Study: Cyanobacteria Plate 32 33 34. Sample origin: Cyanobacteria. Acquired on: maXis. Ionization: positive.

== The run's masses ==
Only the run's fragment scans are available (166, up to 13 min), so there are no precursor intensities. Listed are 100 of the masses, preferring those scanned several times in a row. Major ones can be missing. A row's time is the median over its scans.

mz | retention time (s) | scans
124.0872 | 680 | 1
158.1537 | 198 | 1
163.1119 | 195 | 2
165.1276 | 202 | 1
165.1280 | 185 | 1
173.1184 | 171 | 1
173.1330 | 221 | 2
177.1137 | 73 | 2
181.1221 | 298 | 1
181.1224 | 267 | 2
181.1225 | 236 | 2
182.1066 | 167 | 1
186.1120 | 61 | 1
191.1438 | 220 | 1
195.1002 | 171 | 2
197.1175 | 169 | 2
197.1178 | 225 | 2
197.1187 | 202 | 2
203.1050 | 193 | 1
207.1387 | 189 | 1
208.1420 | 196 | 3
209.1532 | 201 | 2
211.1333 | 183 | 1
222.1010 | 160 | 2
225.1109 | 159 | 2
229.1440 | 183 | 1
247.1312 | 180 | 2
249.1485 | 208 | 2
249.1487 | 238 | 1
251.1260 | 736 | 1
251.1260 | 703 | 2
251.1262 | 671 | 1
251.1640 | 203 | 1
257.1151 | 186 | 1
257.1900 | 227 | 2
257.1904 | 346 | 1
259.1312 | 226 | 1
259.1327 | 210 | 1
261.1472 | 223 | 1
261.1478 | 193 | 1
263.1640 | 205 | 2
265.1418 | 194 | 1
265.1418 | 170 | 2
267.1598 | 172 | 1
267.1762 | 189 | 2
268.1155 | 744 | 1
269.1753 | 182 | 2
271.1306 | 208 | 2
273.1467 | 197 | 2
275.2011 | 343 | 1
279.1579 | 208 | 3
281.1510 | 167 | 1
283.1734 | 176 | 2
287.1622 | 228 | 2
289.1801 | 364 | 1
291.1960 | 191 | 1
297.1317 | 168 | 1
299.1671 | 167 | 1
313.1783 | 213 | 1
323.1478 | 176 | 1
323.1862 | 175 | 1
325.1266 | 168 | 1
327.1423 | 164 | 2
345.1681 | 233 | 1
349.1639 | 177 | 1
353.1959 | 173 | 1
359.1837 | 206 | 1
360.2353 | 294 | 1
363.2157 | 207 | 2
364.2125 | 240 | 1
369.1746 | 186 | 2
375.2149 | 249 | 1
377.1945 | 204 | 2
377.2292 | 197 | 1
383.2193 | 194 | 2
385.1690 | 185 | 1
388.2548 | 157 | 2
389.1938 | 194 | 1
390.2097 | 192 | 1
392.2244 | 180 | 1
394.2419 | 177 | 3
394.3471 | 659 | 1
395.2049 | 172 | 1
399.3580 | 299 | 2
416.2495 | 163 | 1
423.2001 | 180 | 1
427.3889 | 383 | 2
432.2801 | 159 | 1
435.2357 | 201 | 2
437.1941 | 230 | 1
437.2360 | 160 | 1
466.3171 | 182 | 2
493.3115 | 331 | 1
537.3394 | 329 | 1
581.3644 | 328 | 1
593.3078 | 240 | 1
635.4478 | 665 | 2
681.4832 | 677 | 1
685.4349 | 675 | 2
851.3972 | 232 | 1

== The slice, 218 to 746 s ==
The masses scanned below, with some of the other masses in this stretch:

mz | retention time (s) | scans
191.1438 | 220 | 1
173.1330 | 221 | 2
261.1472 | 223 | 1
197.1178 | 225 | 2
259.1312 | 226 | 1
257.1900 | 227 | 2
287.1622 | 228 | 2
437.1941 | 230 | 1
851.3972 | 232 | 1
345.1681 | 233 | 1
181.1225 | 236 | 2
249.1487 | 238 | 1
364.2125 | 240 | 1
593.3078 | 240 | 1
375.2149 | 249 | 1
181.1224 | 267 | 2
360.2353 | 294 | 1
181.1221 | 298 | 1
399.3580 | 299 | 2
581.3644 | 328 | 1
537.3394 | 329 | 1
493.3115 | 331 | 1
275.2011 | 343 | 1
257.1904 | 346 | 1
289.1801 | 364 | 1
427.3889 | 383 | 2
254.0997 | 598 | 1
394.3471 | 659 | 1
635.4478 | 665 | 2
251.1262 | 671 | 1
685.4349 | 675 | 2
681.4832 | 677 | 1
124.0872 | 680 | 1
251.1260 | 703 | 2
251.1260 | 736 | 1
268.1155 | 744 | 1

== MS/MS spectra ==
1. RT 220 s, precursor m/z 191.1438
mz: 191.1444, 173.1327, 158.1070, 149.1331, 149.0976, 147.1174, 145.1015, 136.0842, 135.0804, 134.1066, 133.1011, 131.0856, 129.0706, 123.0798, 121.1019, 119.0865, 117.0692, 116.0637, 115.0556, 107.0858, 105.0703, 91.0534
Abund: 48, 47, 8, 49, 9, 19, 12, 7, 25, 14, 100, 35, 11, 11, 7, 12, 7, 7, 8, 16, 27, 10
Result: Ion formula C13H19O+; adduct and structure open.
Annotated peaks:
  91.0534 C7H7+
  105.0703 C8H9+ (loss of C5H10O)
  107.0858 C8H11+ (loss of C5H8O)
  117.0692 C9H9+ (loss of C4H10O)
  119.0865 C9H11+ (loss of C4H8O)
  123.0798 C8H11O+ (loss of C5H8)
  129.0706 C10H9+
  131.0856 C10H11+ (loss of C3H8O)
  133.1011 C10H13+ (loss of C3H6O)
  147.1174 C11H15+ (loss of C2H4O)
  149.1331 C11H17+ (loss of C2H2O)
  173.1327 C13H17+ (loss of H2O)
  191.1444 C13H19O+ precursor

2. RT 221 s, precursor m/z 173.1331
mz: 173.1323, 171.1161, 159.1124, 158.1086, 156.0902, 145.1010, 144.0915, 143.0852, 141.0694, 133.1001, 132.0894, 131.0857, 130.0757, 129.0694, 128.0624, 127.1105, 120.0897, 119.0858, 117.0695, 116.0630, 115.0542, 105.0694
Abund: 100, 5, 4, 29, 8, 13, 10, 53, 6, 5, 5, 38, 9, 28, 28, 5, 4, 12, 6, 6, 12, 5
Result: Ion formula C13H17+; adduct and structure open.
Annotated peaks:
  105.0694 C8H9+ (loss of C5H8)
  115.0542 C9H7+ (loss of C4H10)
  116.0630 C9H8+•
  117.0695 C9H9+ (loss of C4H8)
  119.0858 C9H11+ (loss of C4H6)
  129.0694 C10H9+ (loss of C3H8)
  131.0857 C10H11+ (loss of C3H6)
  133.1001 C10H13+ (loss of C3H4)
  143.0852 C11H11+ (loss of C2H6)
  158.1086 C12H14+•
  173.1323 C13H17+ precursor

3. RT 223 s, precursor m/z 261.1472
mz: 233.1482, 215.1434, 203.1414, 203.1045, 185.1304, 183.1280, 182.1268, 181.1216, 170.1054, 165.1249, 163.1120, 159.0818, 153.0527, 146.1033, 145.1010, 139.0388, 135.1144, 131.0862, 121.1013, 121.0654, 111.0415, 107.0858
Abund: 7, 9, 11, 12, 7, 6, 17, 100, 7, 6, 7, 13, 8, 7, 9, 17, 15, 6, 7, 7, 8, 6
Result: By mass alone: 131.0862 C10H11+, 121.0654 C8H9O+, 107.0858 C8H11+. Tentative formulas, best first: C16H21O3+ 0.36.

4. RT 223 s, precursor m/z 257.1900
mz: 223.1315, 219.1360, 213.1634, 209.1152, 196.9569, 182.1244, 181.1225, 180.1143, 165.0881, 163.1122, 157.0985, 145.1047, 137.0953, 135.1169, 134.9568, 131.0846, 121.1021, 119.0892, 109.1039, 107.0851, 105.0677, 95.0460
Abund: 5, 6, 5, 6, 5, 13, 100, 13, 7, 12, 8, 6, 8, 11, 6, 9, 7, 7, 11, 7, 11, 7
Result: Best ion formula, uncertain: C18H25O+. A better scan would help confirm this. Much of the strong signal is not assigned to this ion.

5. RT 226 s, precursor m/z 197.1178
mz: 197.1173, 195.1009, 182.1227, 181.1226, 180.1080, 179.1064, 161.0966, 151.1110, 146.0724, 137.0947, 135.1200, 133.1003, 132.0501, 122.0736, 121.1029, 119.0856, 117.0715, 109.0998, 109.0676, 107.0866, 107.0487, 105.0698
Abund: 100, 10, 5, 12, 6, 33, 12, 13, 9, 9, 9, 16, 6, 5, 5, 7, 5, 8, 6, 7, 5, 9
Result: [M+H]+ of C11H16O3; best candidate, uncertain: Loliolide, CC1(C)CC(O)CC2(C)OC(=O)C=C12.
Annotated peaks:
  105.0698 C8H9+ (loss of C3H8O3)
  107.0487 C7H7O+ (loss of C4H10O2)
  107.0866 C8H11+ (loss of C3H6O3)
  119.0856 C9H11+ (loss of C2H6O3)
  122.0736 C8H10O+•
  133.1003 C10H13+ (loss of CH2O2 + H2O)
  146.0724 C10H10O+•
  151.1110 C10H15O+ (loss of CH2O2)
  161.0966 C11H13O+ (loss of 2 H2O)
  179.1064 C11H15O2+ (loss of H2O)
  197.1173 C11H17O3+ precursor
Structure candidates for C11H16O3 [M+H]+, most likely first:
  Loliolide, CC1(C)CC(O)CC2(C)OC(=O)C=C12: 61%
  4-hydroxy-4,8,8-trimethyl-9-oxabicyclo[4.2.1]non-1-en-3-one, CC1(C)CC2CC(C)(O)C(=O)C=C1O2: 10%
  CC1(C)CC2=CC(=O)OC2C(C)(O)C1: 5%
  CC1(C)CC(O)CC2(C)OC1=CC2=O: 4%
  not listed: 20%

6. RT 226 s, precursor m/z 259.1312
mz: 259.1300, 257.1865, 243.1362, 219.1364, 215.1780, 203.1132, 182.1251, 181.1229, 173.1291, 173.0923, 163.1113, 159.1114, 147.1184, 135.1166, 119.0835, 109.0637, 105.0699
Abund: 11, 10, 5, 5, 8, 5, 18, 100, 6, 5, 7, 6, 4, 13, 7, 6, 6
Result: By mass alone: 135.1166 C10H15+, 105.0699 C8H9+.

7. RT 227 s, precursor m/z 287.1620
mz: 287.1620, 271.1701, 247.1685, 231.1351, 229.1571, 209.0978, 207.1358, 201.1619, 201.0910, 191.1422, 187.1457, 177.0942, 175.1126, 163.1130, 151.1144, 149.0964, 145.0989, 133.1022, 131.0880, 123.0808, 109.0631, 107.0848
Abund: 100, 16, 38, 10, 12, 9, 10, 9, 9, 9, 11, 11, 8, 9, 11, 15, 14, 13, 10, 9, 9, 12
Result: Best ion formula, uncertain: C16H24NaO3+.
Annotated peaks:
  107.0848 C8H11+
  109.0631 C5H10NaO+
  123.0808 C8H11O+
  133.1022 C10H13+
  149.0964 C10H13O+
  175.1126 C12H15O+
  191.1422 C13H19O+ (loss of C3H5NaO2)
  207.1358 C11H20NaO2+ (loss of C5H4O)
  231.1351 C13H20NaO2+ (loss of C3H4O)
  247.1685 C16H23O2+ (loss of HNaO)
  287.1620 C16H24NaO3+ precursor

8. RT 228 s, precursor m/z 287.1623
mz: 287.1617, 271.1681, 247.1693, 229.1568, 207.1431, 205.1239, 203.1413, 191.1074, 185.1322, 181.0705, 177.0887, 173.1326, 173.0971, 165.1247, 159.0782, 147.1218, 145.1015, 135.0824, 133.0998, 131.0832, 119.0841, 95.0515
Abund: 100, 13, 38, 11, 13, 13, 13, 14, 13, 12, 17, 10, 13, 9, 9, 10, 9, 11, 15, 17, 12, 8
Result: Best ion formula, uncertain: C16H24NaO3+.
Annotated peaks:
  159.0782 C9H12NaO+
  165.1247 C9H18NaO+
  173.0971 C12H13O+
  173.1326 C13H17+
  177.0887 C9H14NaO2+
  185.1322 C14H17+
  191.1074 C12H15O2+ (loss of C4H9NaO)
  203.1413 C12H20NaO+ (loss of C4H4O2)
  229.1568 C14H22NaO+ (loss of C2H2O2)
  247.1693 C16H23O2+ (loss of HNaO)
  287.1617 C16H24NaO3+ precursor

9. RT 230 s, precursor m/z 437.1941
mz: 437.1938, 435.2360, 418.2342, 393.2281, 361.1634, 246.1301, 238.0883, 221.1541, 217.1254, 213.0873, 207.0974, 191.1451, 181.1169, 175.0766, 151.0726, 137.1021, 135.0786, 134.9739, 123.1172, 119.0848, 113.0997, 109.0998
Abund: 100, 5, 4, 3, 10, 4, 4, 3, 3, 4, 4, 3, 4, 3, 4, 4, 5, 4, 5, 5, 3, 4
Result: Best ion formula, uncertain: C24H30NaO6+. A better scan would help confirm this.

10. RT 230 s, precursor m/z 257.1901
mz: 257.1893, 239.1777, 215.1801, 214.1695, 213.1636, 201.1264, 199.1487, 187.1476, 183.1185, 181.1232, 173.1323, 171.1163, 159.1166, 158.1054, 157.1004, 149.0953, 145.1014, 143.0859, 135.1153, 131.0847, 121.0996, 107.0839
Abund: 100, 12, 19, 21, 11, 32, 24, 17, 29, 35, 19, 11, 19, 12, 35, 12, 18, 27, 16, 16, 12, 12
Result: Ion formula C18H25O+; adduct and structure open.
Annotated peaks:
  131.0847 C10H11+
  143.0859 C11H11+
  149.0953 C10H13O+
  157.1004 C12H13+
  159.1166 C12H15+ (loss of C6H10O)
  171.1163 C13H15+ (loss of C5H10O)
  173.1323 C13H17+ (loss of C5H8O)
  187.1476 C14H19+ (loss of C4H6O)
  199.1487 C15H19+ (loss of C3H6O)
  201.1264 C14H17O+ (loss of C4H8)
  213.1636 C16H21+ (loss of C2H4O)
  215.1801 C16H23+ (loss of C2H2O)
  239.1777 C18H23+ (loss of H2O)
  257.1893 C18H25O+ precursor

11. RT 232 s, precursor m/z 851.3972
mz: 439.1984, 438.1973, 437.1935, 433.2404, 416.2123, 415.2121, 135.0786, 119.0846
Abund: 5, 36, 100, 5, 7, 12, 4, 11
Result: Best ion formula, uncertain: C48H60NaO12+. A better scan would help confirm this.
Annotated peaks:
  119.0846 C9H11+
  415.2121 C24H31O6+

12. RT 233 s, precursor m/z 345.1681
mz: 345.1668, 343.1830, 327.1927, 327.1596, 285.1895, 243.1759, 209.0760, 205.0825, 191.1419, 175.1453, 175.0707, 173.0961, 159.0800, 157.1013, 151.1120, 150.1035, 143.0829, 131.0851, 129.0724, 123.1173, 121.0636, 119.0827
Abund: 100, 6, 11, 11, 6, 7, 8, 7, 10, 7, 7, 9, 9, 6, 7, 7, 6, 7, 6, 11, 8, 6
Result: Best ion formula, uncertain: C20H25O5+. This spectrum alone may not be enough to confirm it.

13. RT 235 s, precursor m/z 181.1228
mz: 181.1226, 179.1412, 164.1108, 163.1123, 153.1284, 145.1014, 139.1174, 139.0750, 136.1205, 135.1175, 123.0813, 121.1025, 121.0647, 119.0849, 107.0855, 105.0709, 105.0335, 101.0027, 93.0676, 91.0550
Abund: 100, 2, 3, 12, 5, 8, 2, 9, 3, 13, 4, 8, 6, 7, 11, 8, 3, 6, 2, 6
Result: [M+H]+ of C11H16O2, probably Dihydroactinidiolide, CC1(C)CCCC2(C)OC(=O)C=C12. Likely class: Benzofurans.
Annotated peaks:
  91.0550 C7H7+ (loss of C4H10O2)
  105.0709 C8H9+ (loss of C3H8O2)
  107.0855 C8H11+ (loss of C3H6O2)
  119.0849 C9H11+ (loss of C2H6O2)
  121.0647 C8H9O+ (loss of C3H8O)
  123.0813 C8H11O+ (loss of C3H6O)
  135.1175 C10H15+ (loss of CH2O2)
  139.0750 C8H11O2+ (loss of C3H6)
  153.1284 C10H17O+ (loss of CO)
  181.1226 C11H17O2+ precursor
Structure candidates for C11H16O2 [M+H]+, most likely first:
  Dihydroactinidiolide, CC1(C)CCCC2(C)OC(=O)C=C12: 79%
  not listed: 21%

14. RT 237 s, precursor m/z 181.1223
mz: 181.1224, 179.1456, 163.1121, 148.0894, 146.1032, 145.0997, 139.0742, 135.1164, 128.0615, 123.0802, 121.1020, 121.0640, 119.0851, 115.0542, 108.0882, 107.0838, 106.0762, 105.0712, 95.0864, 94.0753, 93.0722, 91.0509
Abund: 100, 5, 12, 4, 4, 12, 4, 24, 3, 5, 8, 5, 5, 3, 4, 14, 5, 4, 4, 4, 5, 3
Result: Likely formula C11H16O2 ([M+H]+, ion C11H17O2+).

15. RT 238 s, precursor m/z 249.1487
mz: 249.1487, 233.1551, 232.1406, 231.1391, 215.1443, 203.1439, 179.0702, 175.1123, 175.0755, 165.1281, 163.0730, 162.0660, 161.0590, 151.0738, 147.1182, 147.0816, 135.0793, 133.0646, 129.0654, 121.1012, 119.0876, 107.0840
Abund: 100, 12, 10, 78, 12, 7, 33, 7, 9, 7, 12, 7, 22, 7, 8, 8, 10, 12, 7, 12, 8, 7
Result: Ion formula C15H21O3+; adduct and structure open.
Annotated peaks:
  133.0646 C9H9O+
  161.0590 C10H9O2+ (loss of C5H12O)
  165.1281 C11H17O+ (loss of C4H4O2)
  175.0755 C11H11O2+ (loss of C4H10O)
  175.1123 C12H15O+ (loss of C3H6O2)
  179.0702 C10H11O3+ (loss of C5H10)
  203.1439 C14H19O+ (loss of CH2O2)
  231.1391 C15H19O2+ (loss of H2O)
  249.1487 C15H21O3+ precursor

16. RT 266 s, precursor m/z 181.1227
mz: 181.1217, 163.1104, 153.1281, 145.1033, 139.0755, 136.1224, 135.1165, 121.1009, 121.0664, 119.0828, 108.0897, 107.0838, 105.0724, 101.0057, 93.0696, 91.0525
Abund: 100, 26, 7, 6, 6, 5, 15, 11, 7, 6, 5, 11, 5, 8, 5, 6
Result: Precursor loses CO to 153.1281, C3H6 to 139.0755, CH2O2 to 135.1165. By mass alone: 153.1281 C10H17O+, 135.1165 C10H15+, 93.0696 C7H9+.

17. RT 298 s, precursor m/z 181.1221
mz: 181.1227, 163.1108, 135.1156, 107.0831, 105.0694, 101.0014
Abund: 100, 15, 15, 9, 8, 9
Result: Likely formula C11H16O2 ([M+H]+, ion C11H17O2+).

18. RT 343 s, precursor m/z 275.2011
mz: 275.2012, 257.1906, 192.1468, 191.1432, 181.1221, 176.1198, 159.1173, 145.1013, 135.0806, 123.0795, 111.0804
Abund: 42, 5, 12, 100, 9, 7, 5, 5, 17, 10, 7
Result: Ion formula C18H27O2+; adduct and structure open.
Annotated peaks:
  111.0804 C7H11O+
  123.0795 C8H11O+
  159.1173 C12H15+
  181.1221 C11H17O2+ (loss of C7H10)
  191.1432 C13H19O+ (loss of C5H8O)
  257.1906 C18H25O+ (loss of H2O)
  275.2012 C18H27O2+ precursor

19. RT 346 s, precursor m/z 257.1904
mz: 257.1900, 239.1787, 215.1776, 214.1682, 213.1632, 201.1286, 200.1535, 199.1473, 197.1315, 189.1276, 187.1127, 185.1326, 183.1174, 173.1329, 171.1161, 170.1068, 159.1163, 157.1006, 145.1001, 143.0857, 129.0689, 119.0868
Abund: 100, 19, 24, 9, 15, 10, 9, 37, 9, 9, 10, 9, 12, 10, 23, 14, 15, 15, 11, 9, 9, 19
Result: Ion formula C18H25O+; adduct and structure open.
Annotated peaks:
  129.0689 C10H9+
  143.0857 C11H11+
  157.1006 C12H13+
  159.1163 C12H15+ (loss of C6H10O)
  171.1161 C13H15+ (loss of C5H10O)
  173.1329 C13H17+ (loss of C5H8O)
  183.1174 C14H15+ (loss of C4H10O)
  185.1326 C14H17+ (loss of C4H8O)
  187.1127 C13H15O+ (loss of C5H10)
  189.1276 C13H17O+ (loss of C5H8)
  197.1315 C15H17+ (loss of C3H8O)
  199.1473 C15H19+ (loss of C3H6O)
  201.1286 C14H17O+ (loss of C4H8)
  213.1632 C16H21+ (loss of C2H4O)
  239.1787 C18H23+ (loss of H2O)
  257.1900 C18H25O+ precursor
Structure candidates for C18H26O2 [M+H-H2O]+, most likely first:
  CC(=O)C=CC=C(C)C=CC1=C(C)C(O)CCC1(C)C: 21%
  CC(=O)C=CC=C(C)C=CC1=C(C)CCC(O)C1(C)C (in silico): 5%
  CC(=O)C=CC=C(C)C=CC1C(C)=CC(O)CC1(C)C: 3%
  not listed: 71%

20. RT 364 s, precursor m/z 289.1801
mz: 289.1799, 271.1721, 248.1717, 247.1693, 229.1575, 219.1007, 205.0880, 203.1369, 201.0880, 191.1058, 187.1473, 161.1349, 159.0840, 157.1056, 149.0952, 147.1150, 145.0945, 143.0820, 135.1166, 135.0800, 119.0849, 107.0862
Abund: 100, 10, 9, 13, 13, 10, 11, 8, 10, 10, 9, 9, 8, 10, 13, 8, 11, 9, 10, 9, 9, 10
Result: Ion formula C18H25O3+; adduct and structure open.

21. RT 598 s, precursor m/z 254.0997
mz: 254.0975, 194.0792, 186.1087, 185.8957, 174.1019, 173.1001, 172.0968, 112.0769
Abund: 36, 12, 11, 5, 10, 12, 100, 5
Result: Likely formula C10H17NO5 ([M+Na]+, ion C10H17NNaO5+).
Annotated peaks:
  172.0968 C8H14NO3+ (loss of C2H3NaO2)
  194.0792 C8H13NNaO3+ (loss of C2H4O2)
  254.0975 C10H17NNaO5+ precursor
Structure candidates for C10H17NO5 [M+Na]+, most likely first:
  2-[acetyl(2-acetyloxyethyl)amino]ethyl acetate, CC(=O)OCCN(CCOC(C)=O)C(C)=O: 42%
  (2-acetamido-3-acetyloxybutyl) acetate, CC(=O)NC(COC(C)=O)C(C)OC(C)=O: 4%
  CC(=O)OCC(COC(C)=O)N(C)C(C)=O (in silico): 3%
  not listed: 51%

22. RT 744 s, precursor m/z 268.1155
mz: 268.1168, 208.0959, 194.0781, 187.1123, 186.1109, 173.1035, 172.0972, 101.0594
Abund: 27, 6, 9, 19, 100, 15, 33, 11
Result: Likely formula C11H19NO5 ([M+Na]+, ion C11H19NNaO5+).
Annotated peaks:
  101.0594 C5H9O2+
  172.0972 C8H14NO3+ (loss of C3H5NaO2)
  186.1109 C7H17NNaO3+ (loss of C4H2O2)
  194.0781 C8H13NNaO3+ (loss of C3H6O2)
  208.0959 C11H14NO3+
  268.1168 C11H19NNaO5+ precursor
Structure candidates for C11H19NO5 [M+Na]+, most likely first:
  CCC(=O)OCCN(CCOC(C)=O)C(C)=O (in silico): 11%
  2-[formyl(2-propanoyloxyethyl)amino]ethyl propanoate, CCC(=O)OCCN(C=O)CCOC(=O)CC: 9%
  not listed: 80%

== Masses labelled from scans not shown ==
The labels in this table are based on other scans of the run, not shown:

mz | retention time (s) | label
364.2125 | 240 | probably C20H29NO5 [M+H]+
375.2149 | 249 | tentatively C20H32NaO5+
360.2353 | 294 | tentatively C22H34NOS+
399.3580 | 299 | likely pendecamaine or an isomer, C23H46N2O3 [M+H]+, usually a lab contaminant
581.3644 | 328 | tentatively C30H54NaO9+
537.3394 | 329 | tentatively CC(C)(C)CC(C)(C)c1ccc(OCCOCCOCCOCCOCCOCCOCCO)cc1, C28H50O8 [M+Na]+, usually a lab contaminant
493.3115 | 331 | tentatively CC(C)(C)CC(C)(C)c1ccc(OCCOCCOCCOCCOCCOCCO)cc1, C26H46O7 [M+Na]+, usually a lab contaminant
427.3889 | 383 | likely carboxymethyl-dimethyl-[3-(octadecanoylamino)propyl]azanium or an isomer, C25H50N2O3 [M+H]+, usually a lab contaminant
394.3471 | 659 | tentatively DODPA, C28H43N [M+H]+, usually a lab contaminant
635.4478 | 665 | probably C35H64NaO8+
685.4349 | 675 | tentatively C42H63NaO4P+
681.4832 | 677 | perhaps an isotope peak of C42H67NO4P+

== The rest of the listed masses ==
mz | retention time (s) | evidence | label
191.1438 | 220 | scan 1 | C13H19O+
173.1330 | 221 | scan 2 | C13H17+
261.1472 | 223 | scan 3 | unknown
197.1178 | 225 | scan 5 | tentatively Loliolide, C11H16O3 [M+H]+
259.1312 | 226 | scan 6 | unknown
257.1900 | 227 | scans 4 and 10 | tentatively C18H25O+ (the spectrum may be mixed)
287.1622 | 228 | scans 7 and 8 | tentatively C16H24NaO3+
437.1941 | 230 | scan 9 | tentatively C24H30NaO6+
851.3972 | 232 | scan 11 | tentatively C48H60NaO12+
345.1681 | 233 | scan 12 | tentatively C20H25O5+
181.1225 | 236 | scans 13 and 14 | likely Dihydroactinidiolide, C11H16O2 [M+H]+
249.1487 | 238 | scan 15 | C15H21O3+
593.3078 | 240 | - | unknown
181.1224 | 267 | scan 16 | unknown
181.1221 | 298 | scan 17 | probably C11H16O2 [M+H]+
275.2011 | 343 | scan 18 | C18H27O2+
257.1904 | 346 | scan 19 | C18H25O+
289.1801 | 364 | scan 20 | probably C18H25O3+
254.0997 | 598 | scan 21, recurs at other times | probably C10H17NO5 [M+Na]+ (perhaps background, or a peak's tail)
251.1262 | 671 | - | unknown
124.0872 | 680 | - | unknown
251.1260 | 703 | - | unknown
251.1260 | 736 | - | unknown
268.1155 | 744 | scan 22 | probably C11H19NO5 [M+Na]+